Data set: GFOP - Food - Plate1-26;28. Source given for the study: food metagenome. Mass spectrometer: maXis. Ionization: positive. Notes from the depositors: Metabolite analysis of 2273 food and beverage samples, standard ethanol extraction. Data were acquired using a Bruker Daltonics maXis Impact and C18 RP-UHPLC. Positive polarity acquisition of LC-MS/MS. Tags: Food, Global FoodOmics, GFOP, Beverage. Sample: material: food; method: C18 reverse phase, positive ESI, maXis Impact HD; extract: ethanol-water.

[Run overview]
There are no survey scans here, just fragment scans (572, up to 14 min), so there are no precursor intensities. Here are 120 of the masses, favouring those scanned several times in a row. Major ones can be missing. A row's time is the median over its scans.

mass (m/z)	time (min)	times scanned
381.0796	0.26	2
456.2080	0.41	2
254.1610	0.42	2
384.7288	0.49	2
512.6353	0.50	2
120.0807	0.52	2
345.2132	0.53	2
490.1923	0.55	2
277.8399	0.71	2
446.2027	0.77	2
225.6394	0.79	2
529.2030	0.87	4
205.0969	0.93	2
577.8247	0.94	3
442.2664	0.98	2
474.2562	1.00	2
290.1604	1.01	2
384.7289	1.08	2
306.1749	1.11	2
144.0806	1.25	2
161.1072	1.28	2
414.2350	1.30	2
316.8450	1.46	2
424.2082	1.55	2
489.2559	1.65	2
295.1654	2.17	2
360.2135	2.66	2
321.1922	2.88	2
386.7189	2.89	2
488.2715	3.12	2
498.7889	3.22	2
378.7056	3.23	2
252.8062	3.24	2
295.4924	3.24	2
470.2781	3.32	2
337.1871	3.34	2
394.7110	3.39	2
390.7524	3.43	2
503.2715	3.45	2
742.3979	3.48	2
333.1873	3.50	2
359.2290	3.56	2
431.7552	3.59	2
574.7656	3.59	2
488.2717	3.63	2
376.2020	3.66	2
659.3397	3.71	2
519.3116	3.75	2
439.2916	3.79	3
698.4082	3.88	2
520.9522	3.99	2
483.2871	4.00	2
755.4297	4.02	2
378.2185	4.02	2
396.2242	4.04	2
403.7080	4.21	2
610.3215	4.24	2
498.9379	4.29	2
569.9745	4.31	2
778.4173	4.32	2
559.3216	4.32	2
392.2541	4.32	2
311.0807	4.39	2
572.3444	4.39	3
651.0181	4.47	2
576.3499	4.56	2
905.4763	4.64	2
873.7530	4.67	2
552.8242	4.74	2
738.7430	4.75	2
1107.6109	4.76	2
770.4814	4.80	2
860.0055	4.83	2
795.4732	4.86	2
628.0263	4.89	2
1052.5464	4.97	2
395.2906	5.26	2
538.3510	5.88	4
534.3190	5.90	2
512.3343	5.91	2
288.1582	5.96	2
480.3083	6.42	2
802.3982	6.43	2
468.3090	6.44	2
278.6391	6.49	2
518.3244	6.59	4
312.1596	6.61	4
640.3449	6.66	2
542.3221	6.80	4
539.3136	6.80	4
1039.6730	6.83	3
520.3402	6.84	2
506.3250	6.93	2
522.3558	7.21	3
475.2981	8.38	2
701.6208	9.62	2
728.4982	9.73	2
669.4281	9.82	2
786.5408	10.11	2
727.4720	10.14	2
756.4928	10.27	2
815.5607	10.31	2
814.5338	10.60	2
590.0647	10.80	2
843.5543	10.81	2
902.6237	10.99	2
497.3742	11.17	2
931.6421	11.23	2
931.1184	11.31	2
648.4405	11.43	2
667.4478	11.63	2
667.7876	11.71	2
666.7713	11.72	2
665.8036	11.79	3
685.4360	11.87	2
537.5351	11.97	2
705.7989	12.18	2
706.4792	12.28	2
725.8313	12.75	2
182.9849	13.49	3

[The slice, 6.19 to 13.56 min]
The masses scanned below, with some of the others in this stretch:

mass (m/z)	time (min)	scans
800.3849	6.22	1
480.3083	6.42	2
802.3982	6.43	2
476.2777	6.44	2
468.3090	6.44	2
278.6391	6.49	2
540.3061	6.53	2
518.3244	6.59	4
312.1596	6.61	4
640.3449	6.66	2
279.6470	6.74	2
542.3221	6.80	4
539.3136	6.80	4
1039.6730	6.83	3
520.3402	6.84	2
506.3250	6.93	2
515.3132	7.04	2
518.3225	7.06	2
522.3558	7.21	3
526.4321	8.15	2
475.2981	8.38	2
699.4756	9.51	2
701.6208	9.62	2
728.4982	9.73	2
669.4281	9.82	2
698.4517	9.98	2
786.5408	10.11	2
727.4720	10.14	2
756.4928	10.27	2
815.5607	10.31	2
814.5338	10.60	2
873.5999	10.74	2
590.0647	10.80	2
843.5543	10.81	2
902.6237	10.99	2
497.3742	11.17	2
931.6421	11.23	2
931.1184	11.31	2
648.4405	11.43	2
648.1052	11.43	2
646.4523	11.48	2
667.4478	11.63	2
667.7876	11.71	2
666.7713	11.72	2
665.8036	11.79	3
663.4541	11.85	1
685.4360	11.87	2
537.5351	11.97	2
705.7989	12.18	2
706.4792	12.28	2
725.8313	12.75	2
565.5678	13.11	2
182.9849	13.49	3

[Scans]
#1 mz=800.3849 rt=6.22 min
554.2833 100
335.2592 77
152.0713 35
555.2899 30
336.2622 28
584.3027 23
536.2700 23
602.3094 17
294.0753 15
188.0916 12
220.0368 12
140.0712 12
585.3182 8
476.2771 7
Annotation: Fragments with one fitting formula: 152.0713 C8H10NO2+, 140.0712 C7H10NO2+. No formula scored well. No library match.

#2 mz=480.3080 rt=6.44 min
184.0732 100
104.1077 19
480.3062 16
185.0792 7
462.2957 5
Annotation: A weak lead: LPC 15:1, C23H46NO7P, [M+H]+. A better scan would help confirm this.
Annotated peaks: 104.1077 C5H14NO+; 184.0732 C5H15NO4P+; 480.3062 precursor

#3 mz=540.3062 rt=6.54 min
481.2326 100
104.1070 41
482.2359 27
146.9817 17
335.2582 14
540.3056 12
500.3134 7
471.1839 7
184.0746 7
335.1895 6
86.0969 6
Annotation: Ion C26H48NNaO7P+, likely [M+Na]+ of C26H48NO7P; structure open. Likely class: Glycerophospholipids.
Annotated peaks: 86.0969 C5H12N+; 104.1070 C5H14NO+; 146.9817 C2H5NaO4P+; 335.2582 C21H35O3+; 481.2326 C23H39NaO7P+; 540.3056 precursor

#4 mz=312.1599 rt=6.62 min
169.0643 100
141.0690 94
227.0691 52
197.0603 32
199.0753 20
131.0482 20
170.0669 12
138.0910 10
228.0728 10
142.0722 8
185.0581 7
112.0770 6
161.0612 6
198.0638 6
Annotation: The ion is C19H22NO3+. Likely class: Benzodioxoles. A better scan would help confirm this.
Annotated peaks: 131.0482 C9H7O+; 138.0910 C8H12NO+; 141.0690 C11H9+; 169.0643 C12H9O+; 197.0603 C13H9O2+; 199.0753 C13H11O2+

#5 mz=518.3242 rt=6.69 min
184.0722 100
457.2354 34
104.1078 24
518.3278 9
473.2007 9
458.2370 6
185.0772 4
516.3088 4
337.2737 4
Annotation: Comes out with scan 3, and the two masses fit one molecule, C26H48NO7P, as [M+Na]+ there and [M+H]+ here. Probably LPC 18:3, C26H48NO7P, as [M+H]+.
Annotated peaks: 104.1078 C5H14NO+; 337.2737 C21H37O3+; 518.3278 precursor

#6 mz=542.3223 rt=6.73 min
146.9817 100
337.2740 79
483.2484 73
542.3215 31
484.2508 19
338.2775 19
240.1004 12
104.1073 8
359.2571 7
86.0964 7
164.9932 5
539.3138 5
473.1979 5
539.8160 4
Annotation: Ion C26H50NNaO7P+, likely [M+Na]+ of C26H50NO7P; structure open. Likely class: Glycerophospholipids.
Annotated peaks: 86.0964 C5H12N+; 104.1073 C5H14NO+; 146.9817 C2H5NaO4P+; 164.9932 C2H7NaO5P+; 337.2740 C21H37O3+; 483.2484 C23H41NaO7P+

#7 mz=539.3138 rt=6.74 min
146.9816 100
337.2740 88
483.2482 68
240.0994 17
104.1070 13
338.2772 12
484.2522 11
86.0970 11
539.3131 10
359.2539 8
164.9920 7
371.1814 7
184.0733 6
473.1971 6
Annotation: Fragments with one fitting formula: 104.1070 C5H14NO+, 86.0970 C5H12N+. No formula scored well. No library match.

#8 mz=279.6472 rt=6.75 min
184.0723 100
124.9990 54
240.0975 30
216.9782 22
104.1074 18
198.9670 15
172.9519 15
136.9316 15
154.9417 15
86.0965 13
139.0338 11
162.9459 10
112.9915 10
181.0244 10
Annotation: No formula scored well. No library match.

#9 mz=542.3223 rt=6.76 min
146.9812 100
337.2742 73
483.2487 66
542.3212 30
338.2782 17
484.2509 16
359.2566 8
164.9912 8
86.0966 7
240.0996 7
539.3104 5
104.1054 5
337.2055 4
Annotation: Ion C26H50NNaO7P+, likely [M+Na]+ of C26H50NO7P; structure open. Likely class: Glycerophospholipids.
Annotated peaks: 86.0966 C5H12N+; 146.9812 C2H5NaO4P+; 337.2742 C21H37O3+; 483.2487 C23H41NaO7P+; 542.3212 precursor

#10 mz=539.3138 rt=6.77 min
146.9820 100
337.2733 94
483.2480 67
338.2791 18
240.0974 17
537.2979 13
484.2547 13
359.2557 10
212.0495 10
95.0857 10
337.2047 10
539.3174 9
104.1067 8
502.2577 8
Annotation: Best ion formula, uncertain: C29H48O7P+. This ion alone may not settle the call.

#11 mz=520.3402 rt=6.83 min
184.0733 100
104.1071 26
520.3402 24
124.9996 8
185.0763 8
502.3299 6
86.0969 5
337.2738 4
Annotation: Appears at about the same time as scan 6, and together they fit one molecule, C26H50NO7P, as [M+Na]+ there and [M+H]+ here. lysophosphatidylcholine; LPC 18:2; C26H50NO7P; [M+H]+.
Annotated peaks: 86.0969 C5H12N+; 104.1071 C5H14NO+; 124.9996 C2H6O4P+; 184.0733 C5H15NO4P+; 337.2738 C21H37O3+; 502.3299 C26H49NO6P+; 520.3402 precursor

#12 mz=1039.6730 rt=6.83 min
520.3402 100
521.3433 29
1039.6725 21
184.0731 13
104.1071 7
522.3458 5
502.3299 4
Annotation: Comes out with scan 11, and together they fit one molecule, C26H50NO7P, as [M+H]+ there and [2M+H]+ here. So this ion is probably C52H101N2O14P2+.

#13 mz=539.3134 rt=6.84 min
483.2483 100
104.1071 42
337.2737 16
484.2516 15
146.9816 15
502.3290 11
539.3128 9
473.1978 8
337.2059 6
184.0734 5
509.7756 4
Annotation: Best ion formula, uncertain: C29H48O7P+. This ion alone may not settle the call.

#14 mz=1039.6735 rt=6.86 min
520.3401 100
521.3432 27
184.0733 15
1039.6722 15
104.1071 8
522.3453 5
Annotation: Appears at about the same time as scan 11, and together they fit one molecule, C26H50NO7P, as [M+H]+ there and [2M+H]+ here. That would make the ion C52H101N2O14P2+.

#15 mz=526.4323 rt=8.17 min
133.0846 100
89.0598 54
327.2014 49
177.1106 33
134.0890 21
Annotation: The ion is C27H60NO8+. A better scan would help confirm this.

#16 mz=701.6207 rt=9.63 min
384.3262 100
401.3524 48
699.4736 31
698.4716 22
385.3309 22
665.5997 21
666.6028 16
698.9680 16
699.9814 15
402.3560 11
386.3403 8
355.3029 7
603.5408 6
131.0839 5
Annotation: Best ion formula, uncertain: C44H81N2O4+. Likely class: Fatty Acyls.
Annotated peaks: 384.3262 C26H42NO+; 386.3403 C26H44NO+; 401.3524 C26H45N2O+; 665.5997 C44H77N2O2+; 666.6028 C44H78N2O2+•
Ranked candidates for C44H80N2O4 [M+H]+: CCCCCCC(O)CCCCCCCCCCC(=O)NCc1cccc(CNC(=O)CCCCCCCCCCC(O)CCCCCC)c1: 0.28; CCCCCCC(O)CCCCCCCCCCC(=O)NCc1ccc(CNC(=O)CCCCCCCCCCC(O)CCCCCC)cc1: 0.17; CCCCCCCC(O)CCCCCCCCCC(=O)NCc1cccc(CNC(=O)CCCCCCCCCC(O)CCCCCCC)c1: 0.03; not listed: 0.52

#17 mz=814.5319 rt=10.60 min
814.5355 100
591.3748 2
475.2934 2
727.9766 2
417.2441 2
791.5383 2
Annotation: Best ion formula, uncertain: C45H78NNaO8P+. This ion alone may not settle the call.

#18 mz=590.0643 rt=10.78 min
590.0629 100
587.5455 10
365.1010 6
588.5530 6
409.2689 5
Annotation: Reads as inorganic or metal-containing ion.

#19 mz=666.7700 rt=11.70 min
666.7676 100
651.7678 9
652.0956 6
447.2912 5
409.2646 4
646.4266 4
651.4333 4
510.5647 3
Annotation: Reads as inorganic or metal-containing ion. A better scan would help confirm this.

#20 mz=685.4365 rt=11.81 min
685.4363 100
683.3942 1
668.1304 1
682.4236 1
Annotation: The ion is C42H63NaO4P+. This ion alone may not settle the call.

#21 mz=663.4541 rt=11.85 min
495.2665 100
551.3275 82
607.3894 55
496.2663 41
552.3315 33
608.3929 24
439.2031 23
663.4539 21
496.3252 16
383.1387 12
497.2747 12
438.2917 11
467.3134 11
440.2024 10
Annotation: C42H63O4P, seen as [M+H]+. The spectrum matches Tris(2,4-di-tert-butylphenyl)phosphate, CC(C)(C)c1ccc(OP(=O)(Oc2ccc(C(C)(C)C)cc2C(C)(C)C)Oc2ccc(C(C)(C)C)cc2C(C)(C)C)c(C(C)(C)C)c1 (MSI level 2). (Organic acids and derivatives > Organic phosphoric acids and derivatives).
Annotated peaks: 439.2031 C26H32O4P+; 495.2665 C30H40O4P+; 551.3275 C34H48O4P+; 607.3894 C38H56O4P+; 663.4539 precursor

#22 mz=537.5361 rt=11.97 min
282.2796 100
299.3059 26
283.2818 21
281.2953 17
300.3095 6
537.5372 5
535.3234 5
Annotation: Tentatively N-[2-(hexadecanoylamino)ethyl]hexadecanamide, CCCCCCCCCCCCCCCC(=O)NCCNC(=O)CCCCCCCCCCCCCCC or a related isomer (C34H68N2O2, [M+H]+). Likely class: Fatty Acyls.
Annotated peaks: 281.2953 C18H37N2+; 282.2796 C18H36NO+; 299.3059 C18H39N2O+; 537.5372 precursor

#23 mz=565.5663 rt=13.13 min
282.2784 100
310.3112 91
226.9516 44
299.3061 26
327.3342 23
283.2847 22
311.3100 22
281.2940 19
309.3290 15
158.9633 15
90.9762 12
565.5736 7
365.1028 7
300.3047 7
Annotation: Best ion formula, uncertain: C36H73N2O2+. This spectrum alone may not be enough to confirm it.
Annotated peaks: 281.2940 C18H37N2+; 282.2784 C18H36NO+; 299.3061 C18H39N2O+; 310.3112 C20H40NO+
Ranked candidates for C36H72N2O2 [M+H]+: N-[2-(hexadecanoylamino)ethyl]octadecanamide, CCCCCCCCCCCCCCCCCC(=O)NCCNC(=O)CCCCCCCCCCCCCCC: 0.11; CCCCCCCCCCCCCCCC(=O)NCCN(CC)C(=O)CCCCCCCCCCCCCCC (in silico): 0.05; not listed: 0.84

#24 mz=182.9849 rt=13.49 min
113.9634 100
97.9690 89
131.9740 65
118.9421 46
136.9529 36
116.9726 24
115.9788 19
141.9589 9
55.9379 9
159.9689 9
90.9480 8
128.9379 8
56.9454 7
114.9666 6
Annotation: Reads as inorganic or metal-containing ion.

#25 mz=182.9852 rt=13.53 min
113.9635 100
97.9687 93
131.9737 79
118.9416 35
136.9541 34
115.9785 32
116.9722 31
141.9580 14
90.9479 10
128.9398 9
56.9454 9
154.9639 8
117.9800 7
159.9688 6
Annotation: Reads as inorganic or metal-containing ion.

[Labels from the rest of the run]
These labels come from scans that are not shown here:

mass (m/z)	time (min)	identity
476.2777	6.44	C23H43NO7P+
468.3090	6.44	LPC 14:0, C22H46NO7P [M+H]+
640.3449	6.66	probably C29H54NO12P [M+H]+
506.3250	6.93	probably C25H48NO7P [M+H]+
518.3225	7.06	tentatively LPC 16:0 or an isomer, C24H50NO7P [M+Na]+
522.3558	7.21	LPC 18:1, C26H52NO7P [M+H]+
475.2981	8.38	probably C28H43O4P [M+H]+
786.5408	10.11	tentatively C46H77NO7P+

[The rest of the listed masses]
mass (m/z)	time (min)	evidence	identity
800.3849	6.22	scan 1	unassigned
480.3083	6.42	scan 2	tentatively LPC 15:1, C23H46NO7P [M+H]+
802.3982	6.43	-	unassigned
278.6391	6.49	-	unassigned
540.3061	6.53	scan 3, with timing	probably [M+Na]+ of the molecule that gives 518.3244 (likely LPC 18:3)
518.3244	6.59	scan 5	likely LPC 18:3, C26H48NO7P [M+H]+
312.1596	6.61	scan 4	probably C19H22NO3+
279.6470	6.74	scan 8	unassigned
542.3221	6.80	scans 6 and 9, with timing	probably [M+Na]+ of the molecule that gives 520.3402 (LPC 18:2)
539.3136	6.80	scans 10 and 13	tentatively C29H48O7P+
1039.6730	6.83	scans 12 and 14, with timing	probably [2M+H]+ of the molecule that gives 520.3402 (LPC 18:2)
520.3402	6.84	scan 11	LPC 18:2, C26H50NO7P [M+H]+
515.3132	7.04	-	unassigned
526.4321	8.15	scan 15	probably C27H60NO8+
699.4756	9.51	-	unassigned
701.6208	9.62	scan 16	tentatively C44H81N2O4+
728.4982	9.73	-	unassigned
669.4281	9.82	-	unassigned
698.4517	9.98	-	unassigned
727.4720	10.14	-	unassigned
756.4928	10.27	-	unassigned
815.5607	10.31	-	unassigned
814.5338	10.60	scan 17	tentatively C45H78NNaO8P+
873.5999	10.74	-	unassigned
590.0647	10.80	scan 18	probably an inorganic or metal-containing ion
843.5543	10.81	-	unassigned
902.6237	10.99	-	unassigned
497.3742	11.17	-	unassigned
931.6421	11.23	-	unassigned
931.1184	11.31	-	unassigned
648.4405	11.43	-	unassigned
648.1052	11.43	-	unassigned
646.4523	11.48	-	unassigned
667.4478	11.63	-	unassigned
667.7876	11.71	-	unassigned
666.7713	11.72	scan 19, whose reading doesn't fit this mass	unassigned
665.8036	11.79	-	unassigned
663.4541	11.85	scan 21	putatively Tris(2,4-di-tert-butylphenyl)phosphate, C42H63O4P [M+H]+, usually a lab contaminant
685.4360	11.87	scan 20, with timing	probably [M+Na]+ of the molecule that gives 663.4541 (putatively Tris(2,4-di-tert-butylphenyl)phosphate), usually a lab contaminant
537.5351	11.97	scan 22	tentatively N-[2-(hexadecanoylamino)ethyl]hexadecanamide or an isomer, C34H68N2O2 [M+H]+, usually a lab contaminant
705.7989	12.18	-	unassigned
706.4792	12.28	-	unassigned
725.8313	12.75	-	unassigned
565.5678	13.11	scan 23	tentatively C36H73N2O2+
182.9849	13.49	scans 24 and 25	probably an inorganic or metal-containing ion

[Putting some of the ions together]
- At 6.59 min, 2 masses probably come from one molecule, likely LPC 18:3 (C26H48NO7P): 518.3244 [M+H]+ and 540.3061 [M+Na]+.
- At 6.84 min, 3 masses probably come from one molecule, LPC 18:2 (C26H50NO7P): 520.3402 [M+H]+, 542.3221 [M+Na]+ and 1039.6730 [2M+H]+.
- At 11.85 min, 2 masses probably come from one molecule, putatively Tris(2,4-di-tert-butylphenyl)phosphate (C42H63O4P), usually a lab contaminant: 663.4541 [M+H]+ and 685.4360 [M+Na]+.